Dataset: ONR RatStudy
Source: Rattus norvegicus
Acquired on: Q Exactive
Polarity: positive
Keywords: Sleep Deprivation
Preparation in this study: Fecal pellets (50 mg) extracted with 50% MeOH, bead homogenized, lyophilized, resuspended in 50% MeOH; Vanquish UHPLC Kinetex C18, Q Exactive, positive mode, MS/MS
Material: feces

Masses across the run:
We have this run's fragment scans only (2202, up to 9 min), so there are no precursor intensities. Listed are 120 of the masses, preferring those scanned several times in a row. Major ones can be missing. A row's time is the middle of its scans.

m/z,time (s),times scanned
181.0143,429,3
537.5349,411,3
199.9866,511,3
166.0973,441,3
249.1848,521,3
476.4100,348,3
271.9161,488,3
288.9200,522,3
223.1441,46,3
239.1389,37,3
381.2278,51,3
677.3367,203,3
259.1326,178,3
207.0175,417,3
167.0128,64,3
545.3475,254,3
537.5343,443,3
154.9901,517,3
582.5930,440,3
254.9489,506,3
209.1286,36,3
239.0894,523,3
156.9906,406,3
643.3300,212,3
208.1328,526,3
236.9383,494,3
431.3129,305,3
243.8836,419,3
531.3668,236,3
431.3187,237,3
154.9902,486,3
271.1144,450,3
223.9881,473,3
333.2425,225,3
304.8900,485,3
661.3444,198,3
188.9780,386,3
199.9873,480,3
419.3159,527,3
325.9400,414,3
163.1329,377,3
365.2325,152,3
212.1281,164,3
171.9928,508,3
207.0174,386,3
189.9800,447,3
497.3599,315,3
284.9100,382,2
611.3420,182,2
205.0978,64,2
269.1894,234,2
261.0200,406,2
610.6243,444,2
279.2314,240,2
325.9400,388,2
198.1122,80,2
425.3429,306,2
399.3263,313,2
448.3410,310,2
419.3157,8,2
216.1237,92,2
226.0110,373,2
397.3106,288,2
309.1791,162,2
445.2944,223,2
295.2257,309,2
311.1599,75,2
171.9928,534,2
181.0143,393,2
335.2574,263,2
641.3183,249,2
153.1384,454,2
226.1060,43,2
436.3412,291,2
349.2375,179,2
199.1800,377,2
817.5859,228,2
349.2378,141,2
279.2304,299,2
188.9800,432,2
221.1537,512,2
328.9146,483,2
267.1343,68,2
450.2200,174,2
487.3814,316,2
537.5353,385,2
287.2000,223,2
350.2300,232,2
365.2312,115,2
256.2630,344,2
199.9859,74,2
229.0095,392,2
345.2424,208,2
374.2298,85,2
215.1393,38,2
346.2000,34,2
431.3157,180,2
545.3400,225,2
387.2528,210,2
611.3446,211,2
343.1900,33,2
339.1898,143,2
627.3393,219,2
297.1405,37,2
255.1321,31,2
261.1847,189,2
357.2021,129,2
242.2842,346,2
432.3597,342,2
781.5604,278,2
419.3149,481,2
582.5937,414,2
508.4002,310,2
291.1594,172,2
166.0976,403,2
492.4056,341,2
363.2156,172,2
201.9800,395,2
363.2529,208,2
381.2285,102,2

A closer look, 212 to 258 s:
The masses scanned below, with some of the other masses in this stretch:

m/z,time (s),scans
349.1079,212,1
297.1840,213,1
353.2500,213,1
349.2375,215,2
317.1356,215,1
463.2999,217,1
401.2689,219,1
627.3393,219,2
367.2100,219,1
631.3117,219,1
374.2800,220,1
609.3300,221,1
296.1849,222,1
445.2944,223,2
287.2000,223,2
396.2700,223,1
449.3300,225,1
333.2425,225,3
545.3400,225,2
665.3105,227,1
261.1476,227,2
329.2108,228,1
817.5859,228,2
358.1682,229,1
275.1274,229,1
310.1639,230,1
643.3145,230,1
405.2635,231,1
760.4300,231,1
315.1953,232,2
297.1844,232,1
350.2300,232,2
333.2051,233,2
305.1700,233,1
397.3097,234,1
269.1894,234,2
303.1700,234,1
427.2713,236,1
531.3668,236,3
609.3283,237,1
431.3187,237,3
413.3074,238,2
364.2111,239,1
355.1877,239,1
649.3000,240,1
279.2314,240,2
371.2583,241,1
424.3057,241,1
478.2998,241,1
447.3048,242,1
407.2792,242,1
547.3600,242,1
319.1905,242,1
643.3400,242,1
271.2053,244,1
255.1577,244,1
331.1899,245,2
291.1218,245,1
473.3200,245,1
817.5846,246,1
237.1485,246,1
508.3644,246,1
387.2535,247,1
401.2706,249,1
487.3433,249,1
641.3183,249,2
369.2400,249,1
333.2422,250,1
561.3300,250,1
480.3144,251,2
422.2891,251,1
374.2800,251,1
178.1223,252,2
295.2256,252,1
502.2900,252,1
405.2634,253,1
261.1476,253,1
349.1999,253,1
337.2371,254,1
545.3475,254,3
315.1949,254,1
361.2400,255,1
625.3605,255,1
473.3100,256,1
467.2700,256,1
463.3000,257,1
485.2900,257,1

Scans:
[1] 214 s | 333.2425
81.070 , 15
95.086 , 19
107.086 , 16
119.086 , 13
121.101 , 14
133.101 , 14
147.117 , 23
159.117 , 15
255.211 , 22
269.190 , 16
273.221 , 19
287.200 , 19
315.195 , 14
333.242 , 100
Ion formula C21H33O3+; adduct and structure open.
Peak assignments: 333.242 = C21H33O3+ precursor; 287.200 = C19H27O2+ (C2H6O lost); 273.221 = C19H29O+ (C2H4O2 lost); 269.190 = C19H25O+; 255.211 = C19H27+ (C2H6O3 lost); 159.117 = C12H15+; 147.117 = C11H15+; 133.101 = C10H13+; 121.101 = C9H13+; 119.086 = C9H11+; 107.086 = C8H11+; 95.086 = C7H11+; 81.070 = C6H9+

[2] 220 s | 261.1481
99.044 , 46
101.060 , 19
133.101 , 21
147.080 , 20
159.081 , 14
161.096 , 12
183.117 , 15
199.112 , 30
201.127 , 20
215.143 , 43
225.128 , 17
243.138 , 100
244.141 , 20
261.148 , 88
Ion formula C16H21O3+; adduct and structure open.
Peak assignments: 261.148 = C16H21O3+ precursor; 243.138 = C16H19O2+ (H2O lost); 225.128 = C16H17O+ (2 H2O lost); 215.143 = C15H19O+ (CH2O2 lost); 201.127 = C14H17O+ (C2H4O2 lost); 199.112 = C14H15O+ (C2H6O2 lost); 183.117 = C14H15+ (C2H6O3 lost); 161.096 = C11H13O+; 159.081 = C11H11O+; 147.080 = C10H11O+; 133.101 = C10H13+; 101.060 = C5H9O2+; 99.044 = C5H7O2+

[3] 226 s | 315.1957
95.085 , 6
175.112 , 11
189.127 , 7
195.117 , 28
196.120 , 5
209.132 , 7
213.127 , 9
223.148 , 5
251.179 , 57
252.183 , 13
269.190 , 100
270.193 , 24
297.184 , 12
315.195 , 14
Ion formula C20H27O3+; adduct and structure open. Likely class: Prenol lipids.
Peak assignments: 315.195 = C20H27O3+ precursor; 297.184 = C20H25O2+ (H2O lost); 269.190 = C19H25O+ (CH2O2 lost); 251.179 = C19H23+ (CH2O2 + H2O lost); 223.148 = C17H19+ (C3H8O3 lost); 213.127 = C15H17O+; 209.132 = C16H17+; 195.117 = C15H15+; 189.127 = C13H17O+; 175.112 = C12H15O+; 95.085 = C7H11+

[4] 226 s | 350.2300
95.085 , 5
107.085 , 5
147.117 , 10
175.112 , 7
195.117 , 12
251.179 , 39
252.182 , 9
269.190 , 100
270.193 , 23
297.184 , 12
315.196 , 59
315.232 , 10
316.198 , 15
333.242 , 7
C20H32NO4+; most likely C20H28O4 as [M+NH4]+. No structure assigned.
Peak assignments: 315.196 = C20H27O3+ (H2O + NH3 lost); 297.184 = C20H25O2+ (2 H2O + NH3 lost); 269.190 = C19H25O+; 251.179 = C19H23+; 175.112 = C12H15O+; 147.117 = C11H15+; 107.085 = C8H11+; 95.085 = C7H11+

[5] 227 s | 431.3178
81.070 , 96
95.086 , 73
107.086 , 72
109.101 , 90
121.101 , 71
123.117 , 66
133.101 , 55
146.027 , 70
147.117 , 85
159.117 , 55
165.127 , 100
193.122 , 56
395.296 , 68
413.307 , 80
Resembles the [M+H-H2O]+ spectrum of Deoxycholic acid (CC(CCC(=O)O)C1CCC2C3CCC4CC(O)CCC4(C)C3CC(O)C12C, m/z 375.2894); the precursor differs by +C3H4O. That gives C27H43O4+. The link is tentative.
Peak assignments: 413.307 = C27H41O3+ (H2O lost); 395.296 = C27H39O2+ (2 H2O lost); 193.122 = C12H17O2+; 165.127 = C11H17O+; 159.117 = C12H15+; 147.117 = C11H15+; 133.101 = C10H13+; 123.117 = C9H15+; 121.101 = C9H13+; 109.101 = C8H13+; 107.086 = C8H11+; 95.086 = C7H11+; 81.070 = C6H9+

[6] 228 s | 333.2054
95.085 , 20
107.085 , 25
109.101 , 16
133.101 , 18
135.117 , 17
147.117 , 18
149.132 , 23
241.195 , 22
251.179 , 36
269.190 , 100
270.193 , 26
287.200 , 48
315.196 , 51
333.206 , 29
C20H29O4+; most likely C20H28O4 as [M+H]+. No structure assigned.
Peak assignments: 333.206 = C20H29O4+ precursor; 315.196 = C20H27O3+ (H2O lost); 287.200 = C19H27O2+ (CH2O2 lost); 269.190 = C19H25O+ (CH2O2 + H2O lost); 251.179 = C19H23+; 241.195 = C18H25+ (C2H4O4 lost); 149.132 = C11H17+; 147.117 = C11H15+; 135.117 = C10H15+; 133.101 = C10H13+; 109.101 = C8H13+; 107.085 = C8H11+; 95.085 = C7H11+

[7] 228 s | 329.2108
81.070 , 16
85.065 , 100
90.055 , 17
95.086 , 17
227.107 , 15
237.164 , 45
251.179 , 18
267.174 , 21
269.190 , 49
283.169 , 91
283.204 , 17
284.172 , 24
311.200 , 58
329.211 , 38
Ion formula C21H29O3+; adduct and structure open.
Peak assignments: 329.211 = C21H29O3+ precursor; 311.200 = C21H27O2+ (H2O lost); 283.204 = C20H27O+ (CH2O2 lost); 283.169 = C19H23O2+ (C2H6O lost); 269.190 = C19H25O+ (C2H4O2 lost); 267.174 = C19H23O+ (C2H6O2 lost); 251.179 = C19H23+ (C2H6O3 lost); 237.164 = C18H21+ (C3H8O3 lost); 227.107 = C15H15O2+; 95.086 = C7H11+; 85.065 = C5H9O+; 81.070 = C6H9+

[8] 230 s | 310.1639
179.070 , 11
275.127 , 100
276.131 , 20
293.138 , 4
Tentative composition C16H24NO5+.
Peak assignments: 293.138 = C16H21O5+ (NH3 lost); 275.127 = C16H19O4+ (H2O + NH3 lost); 179.070 = C10H11O3+

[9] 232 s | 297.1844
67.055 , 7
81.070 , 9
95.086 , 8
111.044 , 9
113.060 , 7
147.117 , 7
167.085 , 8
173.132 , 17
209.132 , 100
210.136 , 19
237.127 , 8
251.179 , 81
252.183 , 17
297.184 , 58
Comes out with scan 6, and the two masses fit one molecule, C20H28O4, as [M+H]+ there and [M+H-2H2O]+ here. That would make the ion C20H25O2+.
Peak assignments: 297.184 = C20H25O2+ precursor; 251.179 = C19H23+ (CH2O2 lost); 237.127 = C17H17O+ (C3H8O lost); 209.132 = C16H17+ (C4H8O2 lost); 173.132 = C13H17+; 167.085 = C13H11+; 147.117 = C11H15+; 113.060 = C6H9O2+; 111.044 = C6H7O2+; 95.086 = C7H11+; 81.070 = C6H9+; 67.055 = C5H7+

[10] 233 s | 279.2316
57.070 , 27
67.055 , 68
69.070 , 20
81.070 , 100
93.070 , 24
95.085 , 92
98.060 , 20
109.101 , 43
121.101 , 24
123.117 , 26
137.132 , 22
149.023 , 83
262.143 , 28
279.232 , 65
Ion formula C18H31O2+; adduct and structure open. Likely class: Fatty Acyls.
Peak assignments: 279.232 = C18H31O2+ precursor; 137.132 = C10H17+; 123.117 = C9H15+; 121.101 = C9H13+; 109.101 = C8H13+; 95.085 = C7H11+; 93.070 = C7H9+; 81.070 = C6H9+; 69.070 = C5H9+; 67.055 = C5H7+; 57.070 = C4H9+

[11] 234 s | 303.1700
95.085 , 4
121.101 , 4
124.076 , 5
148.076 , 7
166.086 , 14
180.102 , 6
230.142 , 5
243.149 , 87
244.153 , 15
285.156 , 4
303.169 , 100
Ion formula C17H23N2O3+; adduct and structure open. Likely class: Tetrapyrroles and derivatives.
Peak assignments: 303.169 = C17H23N2O3+ precursor; 243.149 = C15H19N2O+ (C2H4O2 lost); 180.102 = C10H14NO2+; 166.086 = C9H12NO2+; 148.076 = C9H10NO+; 124.076 = C7H10NO+; 121.101 = C9H13+; 95.085 = C7H11+

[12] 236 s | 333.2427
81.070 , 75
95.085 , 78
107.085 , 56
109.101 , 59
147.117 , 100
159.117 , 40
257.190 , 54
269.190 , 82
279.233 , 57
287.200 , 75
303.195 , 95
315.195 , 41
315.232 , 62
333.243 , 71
Ion formula C21H33O3+; adduct and structure open.
Peak assignments: 333.243 = C21H33O3+ precursor; 315.232 = C21H31O2+ (H2O lost); 303.195 = C19H27O3+ (C2H6 lost); 287.200 = C19H27O2+ (C2H6O lost); 279.233 = C18H31O2+ (C3H2O lost); 269.190 = C19H25O+; 257.190 = C18H25O+ (C3H8O2 lost); 159.117 = C12H15+; 147.117 = C11H15+; 109.101 = C8H13+; 107.085 = C8H11+; 95.085 = C7H11+; 81.070 = C6H9+

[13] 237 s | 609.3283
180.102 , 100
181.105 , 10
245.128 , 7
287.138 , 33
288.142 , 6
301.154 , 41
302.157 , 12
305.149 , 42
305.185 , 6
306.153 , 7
Ion formula C33H45N4O7+; adduct and structure open. Likely class: Tetrapyrroles and derivatives.
Peak assignments: 305.185 = C17H25N2O3+; 305.149 = C16H21N2O4+; 301.154 = C17H21N2O3+; 287.138 = C16H19N2O3+; 245.128 = C14H17N2O2+; 180.102 = C10H14NO2+

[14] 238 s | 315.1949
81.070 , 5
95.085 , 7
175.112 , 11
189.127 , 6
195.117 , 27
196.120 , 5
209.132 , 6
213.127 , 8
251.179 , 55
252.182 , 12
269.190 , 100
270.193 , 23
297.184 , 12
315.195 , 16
Ion formula C20H27O3+; adduct and structure open. Likely class: Prenol lipids.
Peak assignments: 315.195 = C20H27O3+ precursor; 297.184 = C20H25O2+ (H2O lost); 269.190 = C19H25O+ (CH2O2 lost); 251.179 = C19H23+ (CH2O2 + H2O lost); 213.127 = C15H17O+; 209.132 = C16H17+; 195.117 = C15H15+; 189.127 = C13H17O+; 175.112 = C12H15O+; 95.085 = C7H11+; 81.070 = C6H9+

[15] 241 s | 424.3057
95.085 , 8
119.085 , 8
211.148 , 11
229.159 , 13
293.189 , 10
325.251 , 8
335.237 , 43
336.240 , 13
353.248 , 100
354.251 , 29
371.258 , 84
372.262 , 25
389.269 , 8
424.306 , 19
Likely 3-Dehydrocholic acid, CC(CCC(=O)O)C1CCC2C3C(O)CC4CC(=O)CCC4(C)C3CC(O)C12C or a close isomer (C24H38O5, [M+NH4]+).
Chance of each structure for C24H38O5 [M+NH4]+: 3-Dehydrocholic acid, CC(CCC(=O)O)C1CCC2C3C(O)CC4CC(=O)CCC4(C)C3CC(O)C12C 38%; something else 62%
Peak assignments: 424.306 = C24H42NO5+ precursor; 389.269 = C24H37O4+ (H2O + NH3 lost); 371.258 = C24H35O3+ (2 H2O + NH3 lost); 353.248 = C24H33O2+; 335.237 = C24H31O+; 325.251 = C23H33O+; 293.189 = C21H25O+; 229.159 = C16H21O+; 211.148 = C16H19+; 119.085 = C9H11+; 95.085 = C7H11+

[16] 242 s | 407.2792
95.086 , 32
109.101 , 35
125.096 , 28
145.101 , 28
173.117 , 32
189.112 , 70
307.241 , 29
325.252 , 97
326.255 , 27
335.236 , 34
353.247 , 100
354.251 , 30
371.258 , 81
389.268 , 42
Appears at about the same time as scan 15, and together they fit one molecule, C24H38O5, as [M+NH4]+ there and [M+H]+ here. From this scan alone: Level 3: C24H38O5 | [M+H]+ | 3-alpha-7-beta-12-keto or isomer | CC(CCC(=O)O)C1CCC2C3C(O)CC4CC(O)CCC4(C)C3CC(=O)C12C. Class: Lipids and lipid-like molecules / Steroids and steroid derivatives.
Peak assignments: 389.268 = C24H37O4+ (H2O lost); 371.258 = C24H35O3+ (2 H2O lost); 353.247 = C24H33O2+ (3 H2O lost); 335.236 = C24H31O+; 325.252 = C23H33O+; 307.241 = C23H31+; 145.101 = C11H13+; 109.101 = C8H13+; 95.086 = C7H11+

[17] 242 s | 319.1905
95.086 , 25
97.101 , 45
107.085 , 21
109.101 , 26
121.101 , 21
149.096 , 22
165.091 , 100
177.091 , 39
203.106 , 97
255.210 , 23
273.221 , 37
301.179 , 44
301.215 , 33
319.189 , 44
Ion formula C19H27O4+; adduct and structure open.
Peak assignments: 319.189 = C19H27O4+ precursor; 301.179 = C19H25O3+ (H2O lost); 203.106 = C13H15O2+; 177.091 = C11H13O2+; 165.091 = C10H13O2+; 149.096 = C10H13O+; 121.101 = C9H13+; 109.101 = C8H13+; 107.085 = C8H11+; 97.101 = C7H13+; 95.086 = C7H11+

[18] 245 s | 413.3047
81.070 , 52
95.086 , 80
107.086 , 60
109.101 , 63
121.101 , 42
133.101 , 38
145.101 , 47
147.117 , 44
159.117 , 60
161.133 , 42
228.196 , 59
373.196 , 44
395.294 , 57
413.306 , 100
Ion formula C27H41O3+; adduct and structure open.
Peak assignments: 413.306 = C27H41O3+ precursor; 395.294 = C27H39O2+ (H2O lost); 161.133 = C12H17+; 159.117 = C12H15+; 147.117 = C11H15+; 145.101 = C11H13+; 133.101 = C10H13+; 121.101 = C9H13+; 109.101 = C8H13+; 107.086 = C8H11+; 95.086 = C7H11+; 81.070 = C6H9+

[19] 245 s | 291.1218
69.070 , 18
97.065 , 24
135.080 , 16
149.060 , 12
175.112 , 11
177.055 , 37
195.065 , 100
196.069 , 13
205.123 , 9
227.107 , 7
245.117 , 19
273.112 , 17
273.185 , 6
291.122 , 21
C16H19O5+; most likely C16H18O5 as [M+H]+. No structure assigned.
Peak assignments: 291.122 = C16H19O5+ precursor; 273.112 = C16H17O4+ (H2O lost); 245.117 = C15H17O3+ (CH2O2 lost); 227.107 = C15H15O2+ (CH2O2 + H2O lost); 205.123 = C13H17O2+ (C3H2O3 lost); 195.065 = C10H11O4+ (C6H8O lost); 177.055 = C10H9O3+; 175.112 = C12H15O+; 149.060 = C9H9O2+; 135.080 = C9H11O+; 97.065 = C6H9O+; 69.070 = C5H9+

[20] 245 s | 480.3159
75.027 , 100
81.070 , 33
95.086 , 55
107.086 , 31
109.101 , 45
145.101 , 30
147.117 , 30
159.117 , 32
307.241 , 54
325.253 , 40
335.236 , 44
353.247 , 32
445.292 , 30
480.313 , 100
C27H46NO4S+; most likely C27H45NO4S as [M+H]+. No structure assigned. Likely class: Steroids and steroid derivatives.
Chance of each structure for C27H45NO4S [M+H]+: CSCCNC(=O)C=CC(C)C1CCC2C3C(O)C(O)C4CC(O)CCC4(C)C3CCC12C (in silico) 11%; CSCCNC(=O)CC=C(C)C1CCC2C3C(O)CC4CC(O)CCC4(C)C3CC(O)C12C (in silico) 4%; something else 85%
Peak assignments: 480.313 = C27H46NO4S+ precursor; 353.247 = C24H33O2+; 335.236 = C24H31O+; 325.253 = C23H33O+; 159.117 = C12H15+; 147.117 = C11H15+; 145.101 = C11H13+; 109.101 = C8H13+; 107.086 = C8H11+; 95.086 = C7H11+; 81.070 = C6H9+; 75.027 = C3H7S+

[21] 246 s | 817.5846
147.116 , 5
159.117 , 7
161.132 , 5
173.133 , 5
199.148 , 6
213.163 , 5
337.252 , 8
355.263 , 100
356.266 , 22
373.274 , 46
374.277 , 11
Ion formula C48H81O10+; adduct and structure open. Likely class: Steroids and steroid derivatives.
Peak assignments: 373.274 = C24H37O3+; 355.263 = C24H35O2+; 337.252 = C24H33O+; 213.163 = C16H21+; 199.148 = C15H19+; 173.133 = C13H17+; 161.132 = C12H17+; 159.117 = C12H15+; 147.116 = C11H15+

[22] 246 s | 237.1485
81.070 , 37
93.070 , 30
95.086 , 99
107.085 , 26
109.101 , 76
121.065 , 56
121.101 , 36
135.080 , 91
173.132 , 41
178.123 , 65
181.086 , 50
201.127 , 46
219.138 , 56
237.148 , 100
Ion formula C14H21O3+; adduct and structure open.
Peak assignments: 237.148 = C14H21O3+ precursor; 219.138 = C14H19O2+ (H2O lost); 201.127 = C14H17O+ (2 H2O lost); 181.086 = C10H13O3+ (C4H8 lost); 173.132 = C13H17+ (CH2O2 + H2O lost); 135.080 = C9H11O+; 121.101 = C9H13+; 121.065 = C8H9O+; 109.101 = C8H13+; 107.085 = C8H11+; 95.086 = C7H11+; 93.070 = C7H9+; 81.070 = C6H9+

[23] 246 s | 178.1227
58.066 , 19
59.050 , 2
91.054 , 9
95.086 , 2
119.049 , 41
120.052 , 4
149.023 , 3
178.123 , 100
Ion formula C11H16NO+; adduct and structure open.
Chance of each structure for C11H16NO [M]+: (3-formylphenyl)methyl-trimethylazanium, C[N+](C)(C)Cc1cccc(C=O)c1 31%; (2-formylphenyl)methyl-trimethylazanium, C[N+](C)(C)Cc1ccccc1C=O 27%; trimethyl(phenacyl)azanium, C[N+](C)(C)CC(=O)c1ccccc1 16%; (4-formylphenyl)methyl-trimethylazanium, C[N+](C)(C)Cc1ccc(C=O)cc1 4%; something else 22%
Peak assignments: 178.123 = C11H16NO+ precursor; 119.049 = C8H7O+ (C3H9N lost); 95.086 = C7H11+ (C4H5NO lost); 91.054 = C7H7+ (C4H9NO lost); 59.050 = C3H7O+; 58.066 = C3H8N+

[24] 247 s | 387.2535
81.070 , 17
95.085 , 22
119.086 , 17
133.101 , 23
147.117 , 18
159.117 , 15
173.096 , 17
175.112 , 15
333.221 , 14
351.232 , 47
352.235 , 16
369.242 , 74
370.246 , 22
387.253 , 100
C24H35O4+; most likely C24H34O4 as [M+H]+. No structure assigned. Likely class: Steroids and steroid derivatives.
Peak assignments: 387.253 = C24H35O4+ precursor; 369.242 = C24H33O3+ (H2O lost); 351.232 = C24H31O2+ (2 H2O lost); 333.221 = C24H29O+ (3 H2O lost); 175.112 = C12H15O+; 173.096 = C12H13O+; 159.117 = C12H15+; 147.117 = C11H15+; 133.101 = C10H13+; 119.086 = C9H11+; 95.085 = C7H11+; 81.070 = C6H9+

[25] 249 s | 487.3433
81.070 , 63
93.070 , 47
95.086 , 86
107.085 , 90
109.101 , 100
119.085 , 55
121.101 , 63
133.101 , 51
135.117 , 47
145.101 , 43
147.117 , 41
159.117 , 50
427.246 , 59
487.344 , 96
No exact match. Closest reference: alisol A 24-acetate, CC(=O)OC(C(O)CC(C)C1=C2CC(O)C3C4(C)CCC(=O)C(C)(C)C4CCC3(C)C2(C)CC1)C(C)(C)O ([M+H-H2O]+ 515.3731), shifted by -28.0313 (-C2H4). Ion formula C30H47O5+. The scaffold is a hypothesis.
Peak assignments: 487.344 = C30H47O5+ precursor; 159.117 = C12H15+; 147.117 = C11H15+; 145.101 = C11H13+; 135.117 = C10H15+; 133.101 = C10H13+; 121.101 = C9H13+; 119.085 = C9H11+; 109.101 = C8H13+; 107.085 = C8H11+; 95.086 = C7H11+; 93.070 = C7H9+; 81.070 = C6H9+

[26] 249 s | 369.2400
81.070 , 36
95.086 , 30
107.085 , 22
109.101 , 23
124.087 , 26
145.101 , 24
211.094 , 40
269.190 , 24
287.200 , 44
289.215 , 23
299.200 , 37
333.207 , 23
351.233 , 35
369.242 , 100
Ion formula C24H33O3+; adduct and structure open. May be an in-source fragment.
Peak assignments: 369.242 = C24H33O3+ precursor; 351.233 = C24H31O2+ (H2O lost); 299.200 = C20H27O2+ (C4H6O lost); 289.215 = C19H29O2+ (C5H4O lost); 287.200 = C19H27O2+ (C5H6O lost); 269.190 = C19H25O+; 145.101 = C11H13+; 109.101 = C8H13+; 107.085 = C8H11+; 95.086 = C7H11+; 81.070 = C6H9+

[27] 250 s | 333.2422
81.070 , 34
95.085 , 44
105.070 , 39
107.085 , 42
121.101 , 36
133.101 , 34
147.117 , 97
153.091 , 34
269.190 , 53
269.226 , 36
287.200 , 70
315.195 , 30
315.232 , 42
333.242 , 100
Ion formula C21H33O3+; adduct and structure open.
Peak assignments: 333.242 = C21H33O3+ precursor; 315.232 = C21H31O2+ (H2O lost); 287.200 = C19H27O2+ (C2H6O lost); 269.226 = C20H29+ (CH2O2 + H2O lost); 269.190 = C19H25O+; 153.091 = C9H13O2+; 147.117 = C11H15+; 133.101 = C10H13+; 121.101 = C9H13+; 107.085 = C8H11+; 105.070 = C8H9+; 95.085 = C7H11+; 81.070 = C6H9+

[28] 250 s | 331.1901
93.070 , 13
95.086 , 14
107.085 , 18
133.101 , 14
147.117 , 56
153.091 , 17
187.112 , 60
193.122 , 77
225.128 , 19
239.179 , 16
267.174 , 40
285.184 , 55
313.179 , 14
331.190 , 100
Ion formula C20H27O4+; adduct and structure open.
Peak assignments: 331.190 = C20H27O4+ precursor; 313.179 = C20H25O3+ (H2O lost); 285.184 = C19H25O2+ (CH2O2 lost); 267.174 = C19H23O+ (CH2O2 + H2O lost); 239.179 = C18H23+ (C2H4O4 lost); 225.128 = C16H17O+; 193.122 = C12H17O2+; 187.112 = C13H15O+; 153.091 = C9H13O2+; 147.117 = C11H15+; 133.101 = C10H13+; 107.085 = C8H11+; 95.086 = C7H11+; 93.070 = C7H9+

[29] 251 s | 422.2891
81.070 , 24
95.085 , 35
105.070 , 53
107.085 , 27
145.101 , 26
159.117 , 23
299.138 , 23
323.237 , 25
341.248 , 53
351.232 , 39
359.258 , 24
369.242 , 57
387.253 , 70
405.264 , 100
Level 3: related to the [M+NH4]+ ion of 12-Ketolithocholic acid, CC(CCC(=O)O)C1CCC2C3CCC4CC(O)CCC4(C)C3CC(=O)C12C, with +O -H2 (+13.9793 Da). That gives C24H36O5 ([M+NH4]+). Treat the relationship as a lead only.
Peak assignments: 405.264 = C24H37O5+ (NH3 lost); 387.253 = C24H35O4+ (H2O + NH3 lost); 369.242 = C24H33O3+ (2 H2O + NH3 lost); 351.232 = C24H31O2+; 323.237 = C23H31O+; 159.117 = C12H15+; 145.101 = C11H13+; 107.085 = C8H11+; 105.070 = C8H9+; 95.085 = C7H11+; 81.070 = C6H9+

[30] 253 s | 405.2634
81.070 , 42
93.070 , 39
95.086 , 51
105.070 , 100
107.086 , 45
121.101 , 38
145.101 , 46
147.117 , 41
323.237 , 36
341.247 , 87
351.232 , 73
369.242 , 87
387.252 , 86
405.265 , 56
Appears at about the same time as scan 29, and together they fit one molecule, C24H36O5, as [M+NH4]+ there and [M+H]+ here. That would make the ion C24H37O5+.
Peak assignments: 405.265 = C24H37O5+ precursor; 387.252 = C24H35O4+ (H2O lost); 369.242 = C24H33O3+ (2 H2O lost); 351.232 = C24H31O2+ (3 H2O lost); 341.247 = C23H33O2+ (CH2O2 + H2O lost); 323.237 = C23H31O+; 147.117 = C11H15+; 145.101 = C11H13+; 121.101 = C9H13+; 107.086 = C8H11+; 105.070 = C8H9+; 95.086 = C7H11+; 93.070 = C7H9+; 81.070 = C6H9+

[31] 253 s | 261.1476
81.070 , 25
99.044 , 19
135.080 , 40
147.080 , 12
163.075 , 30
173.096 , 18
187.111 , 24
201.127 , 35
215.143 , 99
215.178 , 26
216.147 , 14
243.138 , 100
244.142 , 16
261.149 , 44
Ion formula C16H21O3+; adduct and structure open.
Peak assignments: 261.149 = C16H21O3+ precursor; 243.138 = C16H19O2+ (H2O lost); 215.143 = C15H19O+ (CH2O2 lost); 201.127 = C14H17O+ (C2H4O2 lost); 187.111 = C13H15O+ (C3H6O2 lost); 173.096 = C12H13O+ (C4H8O2 lost); 163.075 = C10H11O2+ (C6H10O lost); 147.080 = C10H11O+; 135.080 = C9H11O+; 99.044 = C5H7O2+; 81.070 = C6H9+

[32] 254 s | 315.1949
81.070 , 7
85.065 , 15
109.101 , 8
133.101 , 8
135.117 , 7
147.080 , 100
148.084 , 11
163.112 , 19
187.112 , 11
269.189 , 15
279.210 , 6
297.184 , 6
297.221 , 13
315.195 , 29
Ion formula C20H27O3+; adduct and structure open.
Peak assignments: 315.195 = C20H27O3+ precursor; 297.184 = C20H25O2+ (H2O lost); 269.189 = C19H25O+ (CH2O2 lost); 187.112 = C13H15O+; 163.112 = C11H15O+; 147.080 = C10H11O+; 135.117 = C10H15+; 133.101 = C10H13+; 109.101 = C8H13+; 85.065 = C5H9O+; 81.070 = C6H9+

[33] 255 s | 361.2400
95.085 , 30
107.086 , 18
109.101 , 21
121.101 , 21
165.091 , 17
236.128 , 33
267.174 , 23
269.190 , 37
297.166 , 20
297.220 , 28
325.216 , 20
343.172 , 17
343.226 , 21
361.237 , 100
C22H33O4+; most likely C22H32O4 as [M+H]+. No structure assigned.
Chance of each structure for C22H32O4 [M+H]+: CC(C(=O)O)C1CCC2C3CCC4CC5CCC4(C)C3(O5)C(=O)CC12C 9%; CC(C(=O)O)C1CCC2C3CCC4CC(=O)CCC4(C)C3C(=O)CC12C 4%; CC(C(=O)O)C1CCC2C3CC(=O)C4CC(=O)CCC4(C)C3CCC12C (in silico) 3%; something else 84%
Peak assignments: 361.237 = C22H33O4+ precursor; 343.226 = C22H31O3+ (H2O lost); 325.216 = C22H29O2+ (2 H2O lost); 269.190 = C19H25O+ (C3H8O3 lost); 267.174 = C19H23O+; 165.091 = C10H13O2+; 121.101 = C9H13+; 109.101 = C8H13+; 107.086 = C8H11+; 95.085 = C7H11+

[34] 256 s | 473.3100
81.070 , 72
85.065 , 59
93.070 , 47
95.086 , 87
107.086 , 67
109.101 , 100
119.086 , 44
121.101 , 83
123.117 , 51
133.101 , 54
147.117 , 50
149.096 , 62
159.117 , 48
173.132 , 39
Tentative formulas, best first: C25H45O8+, score 0.70. The first would be C25H44O8 as [M+H]+. Assuming C25H45O8+: fragments: 173.132 C13H17+, 159.117 C12H15+, 149.096 C10H13O+, 147.117 C11H15+, 133.101 C10H13+, 123.117 C9H15+, 121.101 C9H13+, 119.086 C9H11+, 109.101 C8H13+, 107.086 C8H11+, 95.086 C7H11+, 93.070 C7H9+, 85.065 C5H9O+, 81.070 C6H9+.

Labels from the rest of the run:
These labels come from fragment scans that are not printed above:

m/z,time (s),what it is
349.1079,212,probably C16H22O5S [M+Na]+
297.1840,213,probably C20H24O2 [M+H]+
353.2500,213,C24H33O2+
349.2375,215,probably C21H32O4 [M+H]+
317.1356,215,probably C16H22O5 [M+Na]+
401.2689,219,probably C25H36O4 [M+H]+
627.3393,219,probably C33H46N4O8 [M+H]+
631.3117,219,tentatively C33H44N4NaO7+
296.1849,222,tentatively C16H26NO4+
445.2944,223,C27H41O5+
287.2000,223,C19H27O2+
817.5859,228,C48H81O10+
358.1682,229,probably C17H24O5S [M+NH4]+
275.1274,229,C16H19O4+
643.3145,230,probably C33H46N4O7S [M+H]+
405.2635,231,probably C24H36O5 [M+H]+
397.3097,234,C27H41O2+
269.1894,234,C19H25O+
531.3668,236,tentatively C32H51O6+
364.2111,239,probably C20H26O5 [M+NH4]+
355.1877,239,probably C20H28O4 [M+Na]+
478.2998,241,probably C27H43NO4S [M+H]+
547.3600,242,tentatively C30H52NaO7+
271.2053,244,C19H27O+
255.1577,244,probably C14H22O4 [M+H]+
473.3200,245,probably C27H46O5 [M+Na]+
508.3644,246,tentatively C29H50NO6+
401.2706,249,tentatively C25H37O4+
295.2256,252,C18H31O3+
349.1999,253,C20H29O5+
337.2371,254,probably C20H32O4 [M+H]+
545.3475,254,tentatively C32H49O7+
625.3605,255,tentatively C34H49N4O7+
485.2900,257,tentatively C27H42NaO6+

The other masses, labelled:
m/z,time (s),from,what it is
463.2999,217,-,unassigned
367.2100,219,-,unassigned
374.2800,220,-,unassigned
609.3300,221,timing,probably [M+H-H2O]+ of the molecule that gives 627.3393 (C33H46N4O8)
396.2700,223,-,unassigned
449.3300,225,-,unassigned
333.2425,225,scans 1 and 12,C21H33O3+
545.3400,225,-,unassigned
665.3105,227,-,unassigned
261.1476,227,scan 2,C16H21O3+
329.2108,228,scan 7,C21H29O3+
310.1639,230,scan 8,tentatively C16H24NO5+
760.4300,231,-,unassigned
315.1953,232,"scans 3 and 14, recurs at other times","C20H27O3+ (perhaps background, or a peak's tail)"
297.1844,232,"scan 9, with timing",probably [M+H-2H2O]+ of the molecule that gives 333.2051 (C20H28O4)
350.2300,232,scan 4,probably C20H28O4 [M+NH4]+
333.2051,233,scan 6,probably C20H28O4 [M+H]+
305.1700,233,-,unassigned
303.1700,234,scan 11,C17H23N2O3+
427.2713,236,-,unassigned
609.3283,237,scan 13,C33H45N4O7+
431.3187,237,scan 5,C27H43O4+
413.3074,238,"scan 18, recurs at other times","C27H41O3+ (perhaps background, or a peak's tail)"
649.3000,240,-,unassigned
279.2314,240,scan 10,C18H31O2+
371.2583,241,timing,probably [M+H-2H2O]+ of the molecule that gives 424.3057 (likely 3-Dehydrocholic acid or an isomer)
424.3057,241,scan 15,"likely 3-Dehydrocholic acid or an isomer, C24H38O5 [M+NH4]+"
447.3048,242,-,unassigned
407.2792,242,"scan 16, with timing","tentatively 3-alpha-7-beta-12-keto or an isomer, C24H38O5 [M+H]+, though it may just be [M+H]+ of the molecule that gives 424.3057 (likely 3-Dehydrocholic acid or an isomer)"
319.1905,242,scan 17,C19H27O4+
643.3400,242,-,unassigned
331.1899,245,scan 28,C20H27O4+
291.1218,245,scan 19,probably C16H18O5 [M+H]+
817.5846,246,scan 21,C48H81O10+
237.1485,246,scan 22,C14H21O3+
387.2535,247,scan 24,probably C24H34O4 [M+H]+
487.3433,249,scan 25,C30H47O5+
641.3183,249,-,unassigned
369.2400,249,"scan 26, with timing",probably [M+H-2H2O]+ of the molecule that gives 422.2891 (C24H36O5)
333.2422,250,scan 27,C21H33O3+
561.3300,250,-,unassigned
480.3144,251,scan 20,probably C27H45NO4S [M+H]+
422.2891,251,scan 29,probably C24H36O5 [M+NH4]+
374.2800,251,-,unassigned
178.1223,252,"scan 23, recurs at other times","C11H16NO+ (perhaps background, or a peak's tail)"
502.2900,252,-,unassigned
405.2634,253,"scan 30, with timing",probably [M+H]+ of the molecule that gives 422.2891 (C24H36O5)
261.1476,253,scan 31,C16H21O3+
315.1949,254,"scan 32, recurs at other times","C20H27O3+ (perhaps background, or a peak's tail)"
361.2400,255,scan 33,probably C22H32O4 [M+H]+
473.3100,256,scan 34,unassigned
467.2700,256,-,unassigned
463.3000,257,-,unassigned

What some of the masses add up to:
- At 219 s, 2 masses probably come from one molecule, C33H46N4O8: 627.3393 [M+H]+ and 609.3300 [M+H-H2O]+.
- At 233 s, 2 masses probably come from one molecule, C20H28O4: 333.2051 [M+H]+ and 297.1844 [M+H-2H2O]+.
- At 241 s, 2 masses probably come from one molecule, likely 3-Dehydrocholic acid or an isomer (C24H38O5): 424.3057 [M+NH4]+ and 371.2583 [M+H-2H2O]+.
- At 251 s, 3 masses probably come from one molecule, C24H36O5: 422.2891 [M+NH4]+, 405.2634 [M+H]+ and 369.2400 [M+H-2H2O]+.